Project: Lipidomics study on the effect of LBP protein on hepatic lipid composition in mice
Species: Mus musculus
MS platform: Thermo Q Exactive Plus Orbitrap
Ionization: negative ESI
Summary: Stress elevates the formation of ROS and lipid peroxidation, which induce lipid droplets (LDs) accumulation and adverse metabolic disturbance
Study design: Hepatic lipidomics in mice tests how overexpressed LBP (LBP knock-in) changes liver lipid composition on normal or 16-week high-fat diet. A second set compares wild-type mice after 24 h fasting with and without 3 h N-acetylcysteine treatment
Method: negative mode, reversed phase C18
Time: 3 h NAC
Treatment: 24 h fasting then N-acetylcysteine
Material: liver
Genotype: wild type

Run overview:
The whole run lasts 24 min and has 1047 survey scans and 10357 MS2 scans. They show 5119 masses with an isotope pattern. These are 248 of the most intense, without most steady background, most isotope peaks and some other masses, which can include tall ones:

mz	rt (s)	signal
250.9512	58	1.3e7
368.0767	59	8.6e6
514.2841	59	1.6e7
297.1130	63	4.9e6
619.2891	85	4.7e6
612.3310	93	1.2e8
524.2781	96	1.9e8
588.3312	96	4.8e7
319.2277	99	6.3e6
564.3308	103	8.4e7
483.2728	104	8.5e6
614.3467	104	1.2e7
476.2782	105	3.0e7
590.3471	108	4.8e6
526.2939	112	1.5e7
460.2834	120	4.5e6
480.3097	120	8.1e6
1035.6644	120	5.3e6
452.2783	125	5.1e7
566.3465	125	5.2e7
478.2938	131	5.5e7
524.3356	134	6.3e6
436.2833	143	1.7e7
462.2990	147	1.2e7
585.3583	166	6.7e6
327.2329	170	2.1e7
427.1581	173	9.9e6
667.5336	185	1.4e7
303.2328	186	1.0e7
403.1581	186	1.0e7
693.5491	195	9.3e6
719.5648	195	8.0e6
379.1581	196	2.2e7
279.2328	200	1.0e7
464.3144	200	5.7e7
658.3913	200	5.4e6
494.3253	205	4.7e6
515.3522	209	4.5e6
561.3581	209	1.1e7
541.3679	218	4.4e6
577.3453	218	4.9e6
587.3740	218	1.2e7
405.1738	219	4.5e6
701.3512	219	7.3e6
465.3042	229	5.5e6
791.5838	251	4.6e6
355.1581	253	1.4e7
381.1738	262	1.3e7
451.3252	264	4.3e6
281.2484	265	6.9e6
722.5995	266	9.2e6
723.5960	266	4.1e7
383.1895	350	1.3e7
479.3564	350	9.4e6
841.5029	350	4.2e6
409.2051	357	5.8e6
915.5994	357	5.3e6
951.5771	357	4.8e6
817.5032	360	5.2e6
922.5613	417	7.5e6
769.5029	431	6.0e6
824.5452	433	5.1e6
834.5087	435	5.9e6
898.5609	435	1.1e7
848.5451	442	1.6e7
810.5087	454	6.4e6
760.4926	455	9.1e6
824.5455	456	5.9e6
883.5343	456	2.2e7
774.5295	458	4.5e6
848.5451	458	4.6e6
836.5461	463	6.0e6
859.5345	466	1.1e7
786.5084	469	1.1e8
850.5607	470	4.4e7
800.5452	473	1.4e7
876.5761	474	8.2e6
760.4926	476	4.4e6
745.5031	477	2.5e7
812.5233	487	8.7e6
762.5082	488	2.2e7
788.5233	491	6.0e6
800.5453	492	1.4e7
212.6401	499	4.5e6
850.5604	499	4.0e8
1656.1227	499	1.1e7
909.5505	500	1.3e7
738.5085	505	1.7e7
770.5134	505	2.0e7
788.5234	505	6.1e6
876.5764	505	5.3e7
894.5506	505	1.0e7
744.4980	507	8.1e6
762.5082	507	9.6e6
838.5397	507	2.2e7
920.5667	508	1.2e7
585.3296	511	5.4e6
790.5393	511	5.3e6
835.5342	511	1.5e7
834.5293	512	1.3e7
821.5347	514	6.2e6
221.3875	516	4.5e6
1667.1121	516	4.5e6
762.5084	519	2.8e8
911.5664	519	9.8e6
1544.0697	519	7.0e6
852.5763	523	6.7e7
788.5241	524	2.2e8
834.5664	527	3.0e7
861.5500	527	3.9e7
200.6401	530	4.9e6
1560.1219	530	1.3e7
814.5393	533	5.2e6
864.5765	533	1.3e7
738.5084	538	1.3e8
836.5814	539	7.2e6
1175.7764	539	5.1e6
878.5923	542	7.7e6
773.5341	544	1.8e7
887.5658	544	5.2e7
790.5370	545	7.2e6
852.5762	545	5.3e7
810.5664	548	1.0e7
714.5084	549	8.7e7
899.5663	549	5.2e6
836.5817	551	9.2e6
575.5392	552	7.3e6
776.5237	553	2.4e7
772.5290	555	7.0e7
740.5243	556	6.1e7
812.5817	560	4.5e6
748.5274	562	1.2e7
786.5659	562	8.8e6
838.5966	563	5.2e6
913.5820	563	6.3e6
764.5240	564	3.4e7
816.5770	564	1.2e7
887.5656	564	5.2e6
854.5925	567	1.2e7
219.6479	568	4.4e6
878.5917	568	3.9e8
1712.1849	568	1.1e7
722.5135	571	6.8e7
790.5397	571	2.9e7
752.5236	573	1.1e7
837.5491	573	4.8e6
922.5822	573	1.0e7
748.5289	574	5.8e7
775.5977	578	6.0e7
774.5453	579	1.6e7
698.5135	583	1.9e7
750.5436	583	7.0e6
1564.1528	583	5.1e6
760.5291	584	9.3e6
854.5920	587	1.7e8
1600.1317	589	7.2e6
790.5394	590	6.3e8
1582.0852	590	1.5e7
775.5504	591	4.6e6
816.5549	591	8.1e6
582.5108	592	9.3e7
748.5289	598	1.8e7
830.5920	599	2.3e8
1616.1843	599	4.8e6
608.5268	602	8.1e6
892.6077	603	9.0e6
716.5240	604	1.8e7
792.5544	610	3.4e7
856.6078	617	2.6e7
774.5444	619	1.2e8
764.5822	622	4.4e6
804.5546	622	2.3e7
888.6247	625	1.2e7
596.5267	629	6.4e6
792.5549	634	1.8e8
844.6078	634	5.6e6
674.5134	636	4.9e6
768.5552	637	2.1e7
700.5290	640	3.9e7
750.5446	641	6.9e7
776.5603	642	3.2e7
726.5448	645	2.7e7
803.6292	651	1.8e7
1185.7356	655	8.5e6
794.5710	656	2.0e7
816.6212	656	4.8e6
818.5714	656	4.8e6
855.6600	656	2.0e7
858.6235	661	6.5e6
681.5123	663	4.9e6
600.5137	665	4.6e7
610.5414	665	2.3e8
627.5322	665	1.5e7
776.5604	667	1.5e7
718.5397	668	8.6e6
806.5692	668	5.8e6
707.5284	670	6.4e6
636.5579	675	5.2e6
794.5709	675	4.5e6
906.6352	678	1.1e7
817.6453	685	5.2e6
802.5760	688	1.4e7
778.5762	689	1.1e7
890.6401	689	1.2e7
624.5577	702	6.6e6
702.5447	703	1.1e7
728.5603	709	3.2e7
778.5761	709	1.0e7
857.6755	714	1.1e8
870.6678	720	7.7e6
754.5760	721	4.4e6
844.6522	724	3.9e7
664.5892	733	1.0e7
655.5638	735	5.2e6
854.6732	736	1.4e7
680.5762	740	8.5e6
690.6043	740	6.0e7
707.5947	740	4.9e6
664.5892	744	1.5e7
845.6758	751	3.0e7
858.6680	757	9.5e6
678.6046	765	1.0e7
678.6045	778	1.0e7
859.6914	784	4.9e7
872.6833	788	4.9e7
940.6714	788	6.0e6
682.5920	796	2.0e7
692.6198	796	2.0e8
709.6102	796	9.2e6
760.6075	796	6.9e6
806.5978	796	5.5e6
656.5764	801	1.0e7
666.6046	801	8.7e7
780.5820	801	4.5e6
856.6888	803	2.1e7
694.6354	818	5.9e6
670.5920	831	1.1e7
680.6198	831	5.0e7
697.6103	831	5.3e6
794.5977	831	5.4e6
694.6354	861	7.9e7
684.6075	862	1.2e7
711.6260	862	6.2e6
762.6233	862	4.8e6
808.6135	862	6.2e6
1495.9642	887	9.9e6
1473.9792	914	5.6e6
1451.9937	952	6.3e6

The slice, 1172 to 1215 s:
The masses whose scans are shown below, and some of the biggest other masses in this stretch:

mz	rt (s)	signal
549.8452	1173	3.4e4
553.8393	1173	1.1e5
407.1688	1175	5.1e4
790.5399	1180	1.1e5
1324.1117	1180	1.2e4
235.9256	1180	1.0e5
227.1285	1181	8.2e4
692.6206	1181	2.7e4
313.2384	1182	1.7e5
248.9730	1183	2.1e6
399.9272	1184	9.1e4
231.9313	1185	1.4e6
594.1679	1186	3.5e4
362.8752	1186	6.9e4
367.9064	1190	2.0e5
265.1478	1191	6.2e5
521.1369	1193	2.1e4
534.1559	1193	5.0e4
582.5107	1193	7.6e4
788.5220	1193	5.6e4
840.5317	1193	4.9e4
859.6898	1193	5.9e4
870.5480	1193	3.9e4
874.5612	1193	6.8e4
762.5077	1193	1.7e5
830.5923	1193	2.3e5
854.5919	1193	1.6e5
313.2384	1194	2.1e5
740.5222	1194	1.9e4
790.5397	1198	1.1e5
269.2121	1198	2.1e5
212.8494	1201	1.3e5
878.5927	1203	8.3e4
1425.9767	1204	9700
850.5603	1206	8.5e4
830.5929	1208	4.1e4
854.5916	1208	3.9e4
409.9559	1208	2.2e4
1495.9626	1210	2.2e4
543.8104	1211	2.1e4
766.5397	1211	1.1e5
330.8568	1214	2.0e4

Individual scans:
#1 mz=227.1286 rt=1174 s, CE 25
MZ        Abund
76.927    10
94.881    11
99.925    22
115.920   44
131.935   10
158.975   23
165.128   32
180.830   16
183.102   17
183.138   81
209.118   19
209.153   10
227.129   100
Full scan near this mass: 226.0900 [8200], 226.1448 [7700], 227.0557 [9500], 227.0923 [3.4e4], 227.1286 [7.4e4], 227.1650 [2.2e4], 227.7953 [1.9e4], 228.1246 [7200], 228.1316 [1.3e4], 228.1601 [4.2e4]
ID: Tentatively the lipid FA 12:2;O2 (C12H20O4, [M-H]-). The spectrum may be mixed.
Peak assignments:
  227.129 = C12H19O4- precursor
  209.118 = C12H17O3- (H2O lost)
  183.138 = C11H19O2- (CO2 lost)
  183.102 = C10H15O3- (C2H4O lost)
  165.128 = C11H17O- (CH2O3 lost)

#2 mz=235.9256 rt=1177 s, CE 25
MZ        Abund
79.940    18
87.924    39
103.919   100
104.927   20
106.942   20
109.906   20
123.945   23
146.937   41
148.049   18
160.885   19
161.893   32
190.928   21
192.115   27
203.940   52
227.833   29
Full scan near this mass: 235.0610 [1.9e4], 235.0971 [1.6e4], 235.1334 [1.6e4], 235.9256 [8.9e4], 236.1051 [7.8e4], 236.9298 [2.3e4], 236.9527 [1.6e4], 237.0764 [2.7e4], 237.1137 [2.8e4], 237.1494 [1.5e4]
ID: Reads as inorganic or metal-containing ion. The spectrum may be mixed.

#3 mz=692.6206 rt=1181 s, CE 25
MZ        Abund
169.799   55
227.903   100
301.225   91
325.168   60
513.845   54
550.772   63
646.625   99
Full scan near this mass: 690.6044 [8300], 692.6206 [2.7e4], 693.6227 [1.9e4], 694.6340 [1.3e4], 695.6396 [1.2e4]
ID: Reads as inorganic or metal-containing ion.

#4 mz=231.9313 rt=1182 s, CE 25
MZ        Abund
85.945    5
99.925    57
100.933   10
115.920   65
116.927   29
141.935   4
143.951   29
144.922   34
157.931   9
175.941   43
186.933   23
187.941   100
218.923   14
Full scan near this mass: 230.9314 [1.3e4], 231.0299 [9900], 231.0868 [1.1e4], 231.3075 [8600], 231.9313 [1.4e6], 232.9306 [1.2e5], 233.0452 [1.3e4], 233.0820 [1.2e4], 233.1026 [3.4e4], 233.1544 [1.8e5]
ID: Reads as inorganic or metal-containing ion.

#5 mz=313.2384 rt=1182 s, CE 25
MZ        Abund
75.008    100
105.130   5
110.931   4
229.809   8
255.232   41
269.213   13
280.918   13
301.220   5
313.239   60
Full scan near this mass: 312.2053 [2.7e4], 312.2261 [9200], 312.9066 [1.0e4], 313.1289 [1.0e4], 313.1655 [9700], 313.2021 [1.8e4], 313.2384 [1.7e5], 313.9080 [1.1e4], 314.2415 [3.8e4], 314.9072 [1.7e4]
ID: Ion C18H33O4-, likely [M-H]- of C18H34O4; structure open.

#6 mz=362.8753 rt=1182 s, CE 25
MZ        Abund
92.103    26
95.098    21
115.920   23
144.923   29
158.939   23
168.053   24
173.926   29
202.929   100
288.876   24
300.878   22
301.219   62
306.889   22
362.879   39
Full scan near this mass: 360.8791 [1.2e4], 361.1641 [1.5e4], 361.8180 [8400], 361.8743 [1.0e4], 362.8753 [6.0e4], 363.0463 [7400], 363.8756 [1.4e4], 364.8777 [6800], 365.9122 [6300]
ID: Reads as inorganic or metal-containing ion.

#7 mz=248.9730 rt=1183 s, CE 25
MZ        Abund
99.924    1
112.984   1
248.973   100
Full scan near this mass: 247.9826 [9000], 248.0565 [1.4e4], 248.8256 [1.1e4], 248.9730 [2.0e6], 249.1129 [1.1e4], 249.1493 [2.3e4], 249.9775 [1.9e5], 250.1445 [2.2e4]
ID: Reads as inorganic or metal-containing ion. This scan alone may not settle the call.

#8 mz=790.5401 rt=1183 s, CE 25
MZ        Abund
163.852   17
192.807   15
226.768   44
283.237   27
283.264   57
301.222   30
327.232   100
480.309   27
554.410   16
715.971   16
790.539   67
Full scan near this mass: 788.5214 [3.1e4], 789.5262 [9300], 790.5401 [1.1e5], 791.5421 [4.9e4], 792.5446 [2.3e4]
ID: Ion C45H77NO8P-, likely [M-H]- of C45H78NO8P; structure open.
Peak assignments:
  790.539 = C45H77NO8P- precursor
  554.410 = C32H59O5P-•
  480.309 = C23H47NO7P-
  327.232 = C22H31O2-
  283.264 = C18H35O2-

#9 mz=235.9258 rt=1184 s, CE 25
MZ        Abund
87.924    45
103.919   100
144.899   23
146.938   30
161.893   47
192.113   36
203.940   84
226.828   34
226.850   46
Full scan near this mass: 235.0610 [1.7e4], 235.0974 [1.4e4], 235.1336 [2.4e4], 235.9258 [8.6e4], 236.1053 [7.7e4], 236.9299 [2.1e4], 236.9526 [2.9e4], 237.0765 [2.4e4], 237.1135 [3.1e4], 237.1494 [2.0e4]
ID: Reads as inorganic or metal-containing ion.

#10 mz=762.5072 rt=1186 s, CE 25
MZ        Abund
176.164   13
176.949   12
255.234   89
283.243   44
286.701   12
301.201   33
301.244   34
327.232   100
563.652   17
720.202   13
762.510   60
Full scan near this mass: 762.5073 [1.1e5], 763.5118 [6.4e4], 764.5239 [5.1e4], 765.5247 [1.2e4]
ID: Ion C43H73NO8P-, likely [M-H]- of C43H74NO8P; structure open.

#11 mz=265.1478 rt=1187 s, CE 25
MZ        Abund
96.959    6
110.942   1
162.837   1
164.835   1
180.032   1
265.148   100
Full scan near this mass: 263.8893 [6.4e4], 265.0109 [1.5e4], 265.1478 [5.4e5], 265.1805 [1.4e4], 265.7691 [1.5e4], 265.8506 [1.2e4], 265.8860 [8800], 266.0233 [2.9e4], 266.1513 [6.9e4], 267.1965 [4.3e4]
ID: Likely Dodecyl sulfate, CCCCCCCCCCCCOS(=O)(=O)O or a close isomer (C12H26O4S, [M-H]-). This scan alone may not settle the call.
Peak assignments:
  265.148 = C12H25O4S- precursor
  96.959 = HO4S-

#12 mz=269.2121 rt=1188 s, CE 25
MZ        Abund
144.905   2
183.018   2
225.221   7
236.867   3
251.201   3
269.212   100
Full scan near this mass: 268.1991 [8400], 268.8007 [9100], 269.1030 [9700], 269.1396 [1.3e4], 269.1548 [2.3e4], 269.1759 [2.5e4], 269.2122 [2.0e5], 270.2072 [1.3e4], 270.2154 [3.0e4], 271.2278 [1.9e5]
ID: The ion is C16H29O3-.

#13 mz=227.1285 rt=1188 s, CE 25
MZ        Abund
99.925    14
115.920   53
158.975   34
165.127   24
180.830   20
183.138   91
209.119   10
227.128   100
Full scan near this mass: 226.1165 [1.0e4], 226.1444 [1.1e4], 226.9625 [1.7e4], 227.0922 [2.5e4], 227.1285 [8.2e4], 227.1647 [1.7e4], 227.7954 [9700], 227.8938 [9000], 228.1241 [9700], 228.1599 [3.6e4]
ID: Tentatively the lipid FA 12:2;O2 (C12H20O4, [M-H]-).

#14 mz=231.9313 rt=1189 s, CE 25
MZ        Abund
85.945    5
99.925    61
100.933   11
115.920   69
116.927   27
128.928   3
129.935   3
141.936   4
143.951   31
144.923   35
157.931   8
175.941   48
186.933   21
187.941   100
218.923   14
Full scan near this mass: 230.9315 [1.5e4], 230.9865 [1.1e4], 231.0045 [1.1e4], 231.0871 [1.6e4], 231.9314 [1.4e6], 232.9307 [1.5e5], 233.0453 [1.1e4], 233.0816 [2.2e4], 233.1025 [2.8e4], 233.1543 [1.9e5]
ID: Reads as inorganic or metal-containing ion.

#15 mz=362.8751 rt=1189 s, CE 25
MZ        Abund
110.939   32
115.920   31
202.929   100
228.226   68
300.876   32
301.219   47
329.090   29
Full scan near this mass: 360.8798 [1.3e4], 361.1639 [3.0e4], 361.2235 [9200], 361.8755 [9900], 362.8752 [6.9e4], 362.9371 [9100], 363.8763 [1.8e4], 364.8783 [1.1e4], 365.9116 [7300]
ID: Reads as inorganic or metal-containing ion. This scan alone may not settle the call.

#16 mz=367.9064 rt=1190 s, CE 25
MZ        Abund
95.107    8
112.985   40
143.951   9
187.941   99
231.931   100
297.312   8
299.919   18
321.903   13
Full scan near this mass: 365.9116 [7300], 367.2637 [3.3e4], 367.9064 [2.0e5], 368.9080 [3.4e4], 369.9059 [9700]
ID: Reads as inorganic or metal-containing ion.

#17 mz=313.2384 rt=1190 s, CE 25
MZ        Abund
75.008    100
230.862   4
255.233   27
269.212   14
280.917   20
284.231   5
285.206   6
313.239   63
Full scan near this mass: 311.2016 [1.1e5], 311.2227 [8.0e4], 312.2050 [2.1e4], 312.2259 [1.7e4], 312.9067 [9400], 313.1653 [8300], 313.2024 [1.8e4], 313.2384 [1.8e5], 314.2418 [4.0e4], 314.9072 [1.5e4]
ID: Ion C18H33O4-, likely [M-H]- of C18H34O4; structure open.

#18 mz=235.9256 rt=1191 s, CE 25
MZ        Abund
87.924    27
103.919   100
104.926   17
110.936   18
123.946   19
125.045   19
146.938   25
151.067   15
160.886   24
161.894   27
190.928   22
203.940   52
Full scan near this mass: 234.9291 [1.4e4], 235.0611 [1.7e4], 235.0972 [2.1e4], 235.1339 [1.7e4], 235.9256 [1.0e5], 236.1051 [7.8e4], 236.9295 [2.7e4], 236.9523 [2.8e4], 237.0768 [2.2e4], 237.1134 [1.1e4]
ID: Reads as inorganic or metal-containing ion.

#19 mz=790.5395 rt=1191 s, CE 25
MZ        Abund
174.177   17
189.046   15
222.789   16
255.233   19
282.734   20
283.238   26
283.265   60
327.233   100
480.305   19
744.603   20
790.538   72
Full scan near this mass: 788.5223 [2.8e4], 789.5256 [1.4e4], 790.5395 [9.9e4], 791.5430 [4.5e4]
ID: Ion C45H77NO8P-, likely [M-H]- of C45H78NO8P; structure open.

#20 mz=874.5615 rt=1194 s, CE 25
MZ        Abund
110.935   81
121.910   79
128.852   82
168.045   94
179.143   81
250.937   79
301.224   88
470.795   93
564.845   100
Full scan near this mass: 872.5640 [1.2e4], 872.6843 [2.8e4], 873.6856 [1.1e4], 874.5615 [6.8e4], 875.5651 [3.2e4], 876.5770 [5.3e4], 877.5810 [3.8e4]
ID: Best ion formula, uncertain: C49H81NO10P-. Much of the strong signal is not assigned to this ion.

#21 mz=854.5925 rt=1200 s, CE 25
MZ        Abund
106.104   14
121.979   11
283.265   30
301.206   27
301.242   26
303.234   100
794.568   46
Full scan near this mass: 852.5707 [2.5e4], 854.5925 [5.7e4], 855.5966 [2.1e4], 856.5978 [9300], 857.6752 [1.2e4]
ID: [M+HCOO]- of PC 18:0_20:4, C46H84NO8P (rule-based lipid annotation).
Peak assignments:
  794.568 = C45H81NO8P- (C2H4O2 lost)
  303.234 = C20H31O2-
  283.265 = C18H35O2-

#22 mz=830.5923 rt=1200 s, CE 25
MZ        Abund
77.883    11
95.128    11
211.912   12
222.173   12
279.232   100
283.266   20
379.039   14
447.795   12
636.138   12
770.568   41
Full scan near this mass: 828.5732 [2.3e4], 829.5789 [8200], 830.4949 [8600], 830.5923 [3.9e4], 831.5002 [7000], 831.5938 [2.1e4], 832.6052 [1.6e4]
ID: phosphatidylcholine; PC 18:0_18:2; C44H84NO8P; [M+HCOO]-.
Peak assignments:
  770.568 = C43H81NO8P- (C2H4O2 lost)
  279.232 = C18H31O2-

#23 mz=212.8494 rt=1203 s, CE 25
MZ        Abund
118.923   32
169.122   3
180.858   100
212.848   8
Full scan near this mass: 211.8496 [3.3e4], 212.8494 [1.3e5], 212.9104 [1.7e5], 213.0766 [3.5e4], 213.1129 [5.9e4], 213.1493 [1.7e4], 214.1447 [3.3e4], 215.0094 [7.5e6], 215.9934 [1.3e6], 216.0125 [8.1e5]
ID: Reads as inorganic or metal-containing ion. The spectrum may be mixed.

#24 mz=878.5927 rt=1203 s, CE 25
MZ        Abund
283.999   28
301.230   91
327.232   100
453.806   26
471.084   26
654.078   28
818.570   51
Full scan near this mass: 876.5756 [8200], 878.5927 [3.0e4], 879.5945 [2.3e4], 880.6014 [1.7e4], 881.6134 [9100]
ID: Ion C49H85NO10P-, likely [M+HCOO]- of C48H84NO8P; structure open. Class: Glycerophospholipids.
Peak assignments:
  818.570 = C47H81NO8P- (C2H4O2 lost)
  327.232 = C22H31O2-

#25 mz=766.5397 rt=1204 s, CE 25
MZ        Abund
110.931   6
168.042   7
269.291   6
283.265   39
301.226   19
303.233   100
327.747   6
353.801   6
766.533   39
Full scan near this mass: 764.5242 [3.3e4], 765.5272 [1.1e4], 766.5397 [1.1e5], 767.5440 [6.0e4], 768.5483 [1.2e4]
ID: Ion C43H77NO8P-, likely [M-H]- of C43H78NO8P; structure open.
Peak assignments:
  766.533 = C43H77NO8P- precursor
  303.233 = C20H31O2-

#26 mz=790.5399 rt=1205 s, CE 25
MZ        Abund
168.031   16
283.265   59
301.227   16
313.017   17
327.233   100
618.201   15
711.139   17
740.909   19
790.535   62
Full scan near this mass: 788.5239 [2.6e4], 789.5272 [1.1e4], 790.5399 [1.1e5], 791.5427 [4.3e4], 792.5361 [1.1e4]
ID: Ion C45H77NO8P-, likely [M-H]- of C45H78NO8P; structure open.
Peak assignments:
  790.535 = C45H77NO8P- precursor
  327.233 = C22H31O2-
  283.265 = C18H35O2-
  168.031 = C7H6NO4-

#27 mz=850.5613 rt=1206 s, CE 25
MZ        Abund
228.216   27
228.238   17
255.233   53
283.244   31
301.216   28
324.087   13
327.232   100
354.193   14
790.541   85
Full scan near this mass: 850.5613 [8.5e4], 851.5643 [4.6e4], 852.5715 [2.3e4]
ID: PC 16:0_22:6, C46H80NO8P, [M+HCOO]-; phosphatidylcholine by its class-specific fragments.
Peak assignments:
  327.232 = C22H31O2-
  324.087 = C18H14NO5-
  301.216 = C20H29O2-
  283.244 = C21H31-
  255.233 = C16H31O2-

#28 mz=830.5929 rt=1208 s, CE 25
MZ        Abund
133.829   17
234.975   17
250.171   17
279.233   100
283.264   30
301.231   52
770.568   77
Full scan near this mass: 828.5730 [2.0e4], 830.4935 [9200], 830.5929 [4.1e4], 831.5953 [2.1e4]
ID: The fragments point to phosphatidylcholine: PC 18:0_18:2, C44H84NO8P, [M+HCOO]-.
Peak assignments:
  770.568 = C43H81NO8P- (C2H4O2 lost)
  283.264 = C18H35O2-
  279.233 = C18H31O2-

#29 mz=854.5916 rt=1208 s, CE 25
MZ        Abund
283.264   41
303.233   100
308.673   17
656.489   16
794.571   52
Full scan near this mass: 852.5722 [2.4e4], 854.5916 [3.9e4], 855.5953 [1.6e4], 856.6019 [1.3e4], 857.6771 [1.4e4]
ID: phosphatidylcholine; PC 18:0_20:4; C46H84NO8P; [M+HCOO]-.
Peak assignments:
  794.571 = C45H81NO8P- (C2H4O2 lost)
  656.489 = C40H66NO6-
  303.233 = C20H31O2-
  283.264 = C18H35O2-

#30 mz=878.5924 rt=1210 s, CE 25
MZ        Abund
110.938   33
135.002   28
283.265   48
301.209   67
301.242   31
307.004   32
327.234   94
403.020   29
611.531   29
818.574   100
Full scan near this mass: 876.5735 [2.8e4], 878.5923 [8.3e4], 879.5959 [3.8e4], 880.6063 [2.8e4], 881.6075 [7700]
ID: [M+HCOO]- of PC 18:0_22:6, C48H84NO8P (rule-based lipid annotation).
Peak assignments:
  283.265 = C18H35O2-

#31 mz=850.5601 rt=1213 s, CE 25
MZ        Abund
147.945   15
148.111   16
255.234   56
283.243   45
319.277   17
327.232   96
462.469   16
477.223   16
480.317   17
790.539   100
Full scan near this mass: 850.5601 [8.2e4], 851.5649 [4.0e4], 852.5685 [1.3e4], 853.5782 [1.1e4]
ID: Fragments are those of a phosphatidylcholine. Mass fits PC 16:0_22:6, C46H80NO8P, as [M+HCOO]-.
Peak assignments:
  790.539 = C45H77NO8P- (C2H4O2 lost)
  327.232 = C22H31O2-
  283.243 = C21H31-
  255.234 = C16H31O2-

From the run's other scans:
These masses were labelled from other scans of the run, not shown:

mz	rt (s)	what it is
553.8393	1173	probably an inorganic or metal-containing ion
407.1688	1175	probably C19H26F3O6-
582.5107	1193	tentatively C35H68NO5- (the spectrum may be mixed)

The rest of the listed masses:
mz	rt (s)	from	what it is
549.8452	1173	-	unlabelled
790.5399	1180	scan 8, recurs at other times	probably C45H78NO8P [M-H]- (perhaps background, or a peak's tail)
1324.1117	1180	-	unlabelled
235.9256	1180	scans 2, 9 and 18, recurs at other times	probably an inorganic or metal-containing ion (perhaps background, or a peak's tail)
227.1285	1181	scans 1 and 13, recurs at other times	tentatively FA 12:2;O2, C12H20O4 [M-H]- (the spectrum may be mixed) (perhaps background, or a peak's tail)
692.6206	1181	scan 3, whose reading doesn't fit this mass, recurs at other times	unlabelled (perhaps background, or a peak's tail)
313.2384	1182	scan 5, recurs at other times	probably C18H34O4 [M-H]- (perhaps background, or a peak's tail)
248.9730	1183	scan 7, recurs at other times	probably an inorganic or metal-containing ion (perhaps background, or a peak's tail)
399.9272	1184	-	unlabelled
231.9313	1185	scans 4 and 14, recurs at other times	probably an inorganic or metal-containing ion (perhaps background, or a peak's tail)
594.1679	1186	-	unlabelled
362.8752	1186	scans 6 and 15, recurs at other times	probably an inorganic or metal-containing ion (perhaps background, or a peak's tail)
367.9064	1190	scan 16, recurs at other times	probably an inorganic or metal-containing ion (perhaps background, or a peak's tail)
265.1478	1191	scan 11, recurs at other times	likely Dodecyl sulfate or an isomer, C12H26O4S [M-H]-, usually a lab contaminant (perhaps background, or a peak's tail)
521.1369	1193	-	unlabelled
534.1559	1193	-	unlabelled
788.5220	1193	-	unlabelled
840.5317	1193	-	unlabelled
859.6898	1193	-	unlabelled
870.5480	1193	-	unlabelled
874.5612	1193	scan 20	tentatively C49H81NO10P- (the spectrum may be mixed)
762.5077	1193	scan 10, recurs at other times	probably C43H74NO8P [M-H]- (perhaps background, or a peak's tail)
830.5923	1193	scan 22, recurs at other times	PC 18:0_18:2, C44H84NO8P [M+HCOO]- (perhaps background, or a peak's tail)
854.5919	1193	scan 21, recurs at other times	PC 18:0_20:4, C46H84NO8P [M+HCOO]- (perhaps background, or a peak's tail)
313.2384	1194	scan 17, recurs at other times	probably C18H34O4 [M-H]- (perhaps background, or a peak's tail)
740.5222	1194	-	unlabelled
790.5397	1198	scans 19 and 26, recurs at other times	probably C45H78NO8P [M-H]- (perhaps background, or a peak's tail)
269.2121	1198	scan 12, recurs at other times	probably C16H29O3- (perhaps background, or a peak's tail)
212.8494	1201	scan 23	probably an inorganic or metal-containing ion
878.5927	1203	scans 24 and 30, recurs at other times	PC 18:0_22:6, C48H84NO8P [M+HCOO]- (perhaps background, or a peak's tail)
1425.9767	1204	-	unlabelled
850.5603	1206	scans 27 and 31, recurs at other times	PC 16:0_22:6, C46H80NO8P [M+HCOO]- (perhaps background, or a peak's tail)
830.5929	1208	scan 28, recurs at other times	PC 18:0_18:2, C44H84NO8P [M+HCOO]- (perhaps background, or a peak's tail)
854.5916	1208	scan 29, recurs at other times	PC 18:0_20:4, C46H84NO8P [M+HCOO]- (perhaps background, or a peak's tail)
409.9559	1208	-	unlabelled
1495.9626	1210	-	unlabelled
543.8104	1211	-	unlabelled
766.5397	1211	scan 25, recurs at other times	probably C43H78NO8P [M-H]- (perhaps background, or a peak's tail)
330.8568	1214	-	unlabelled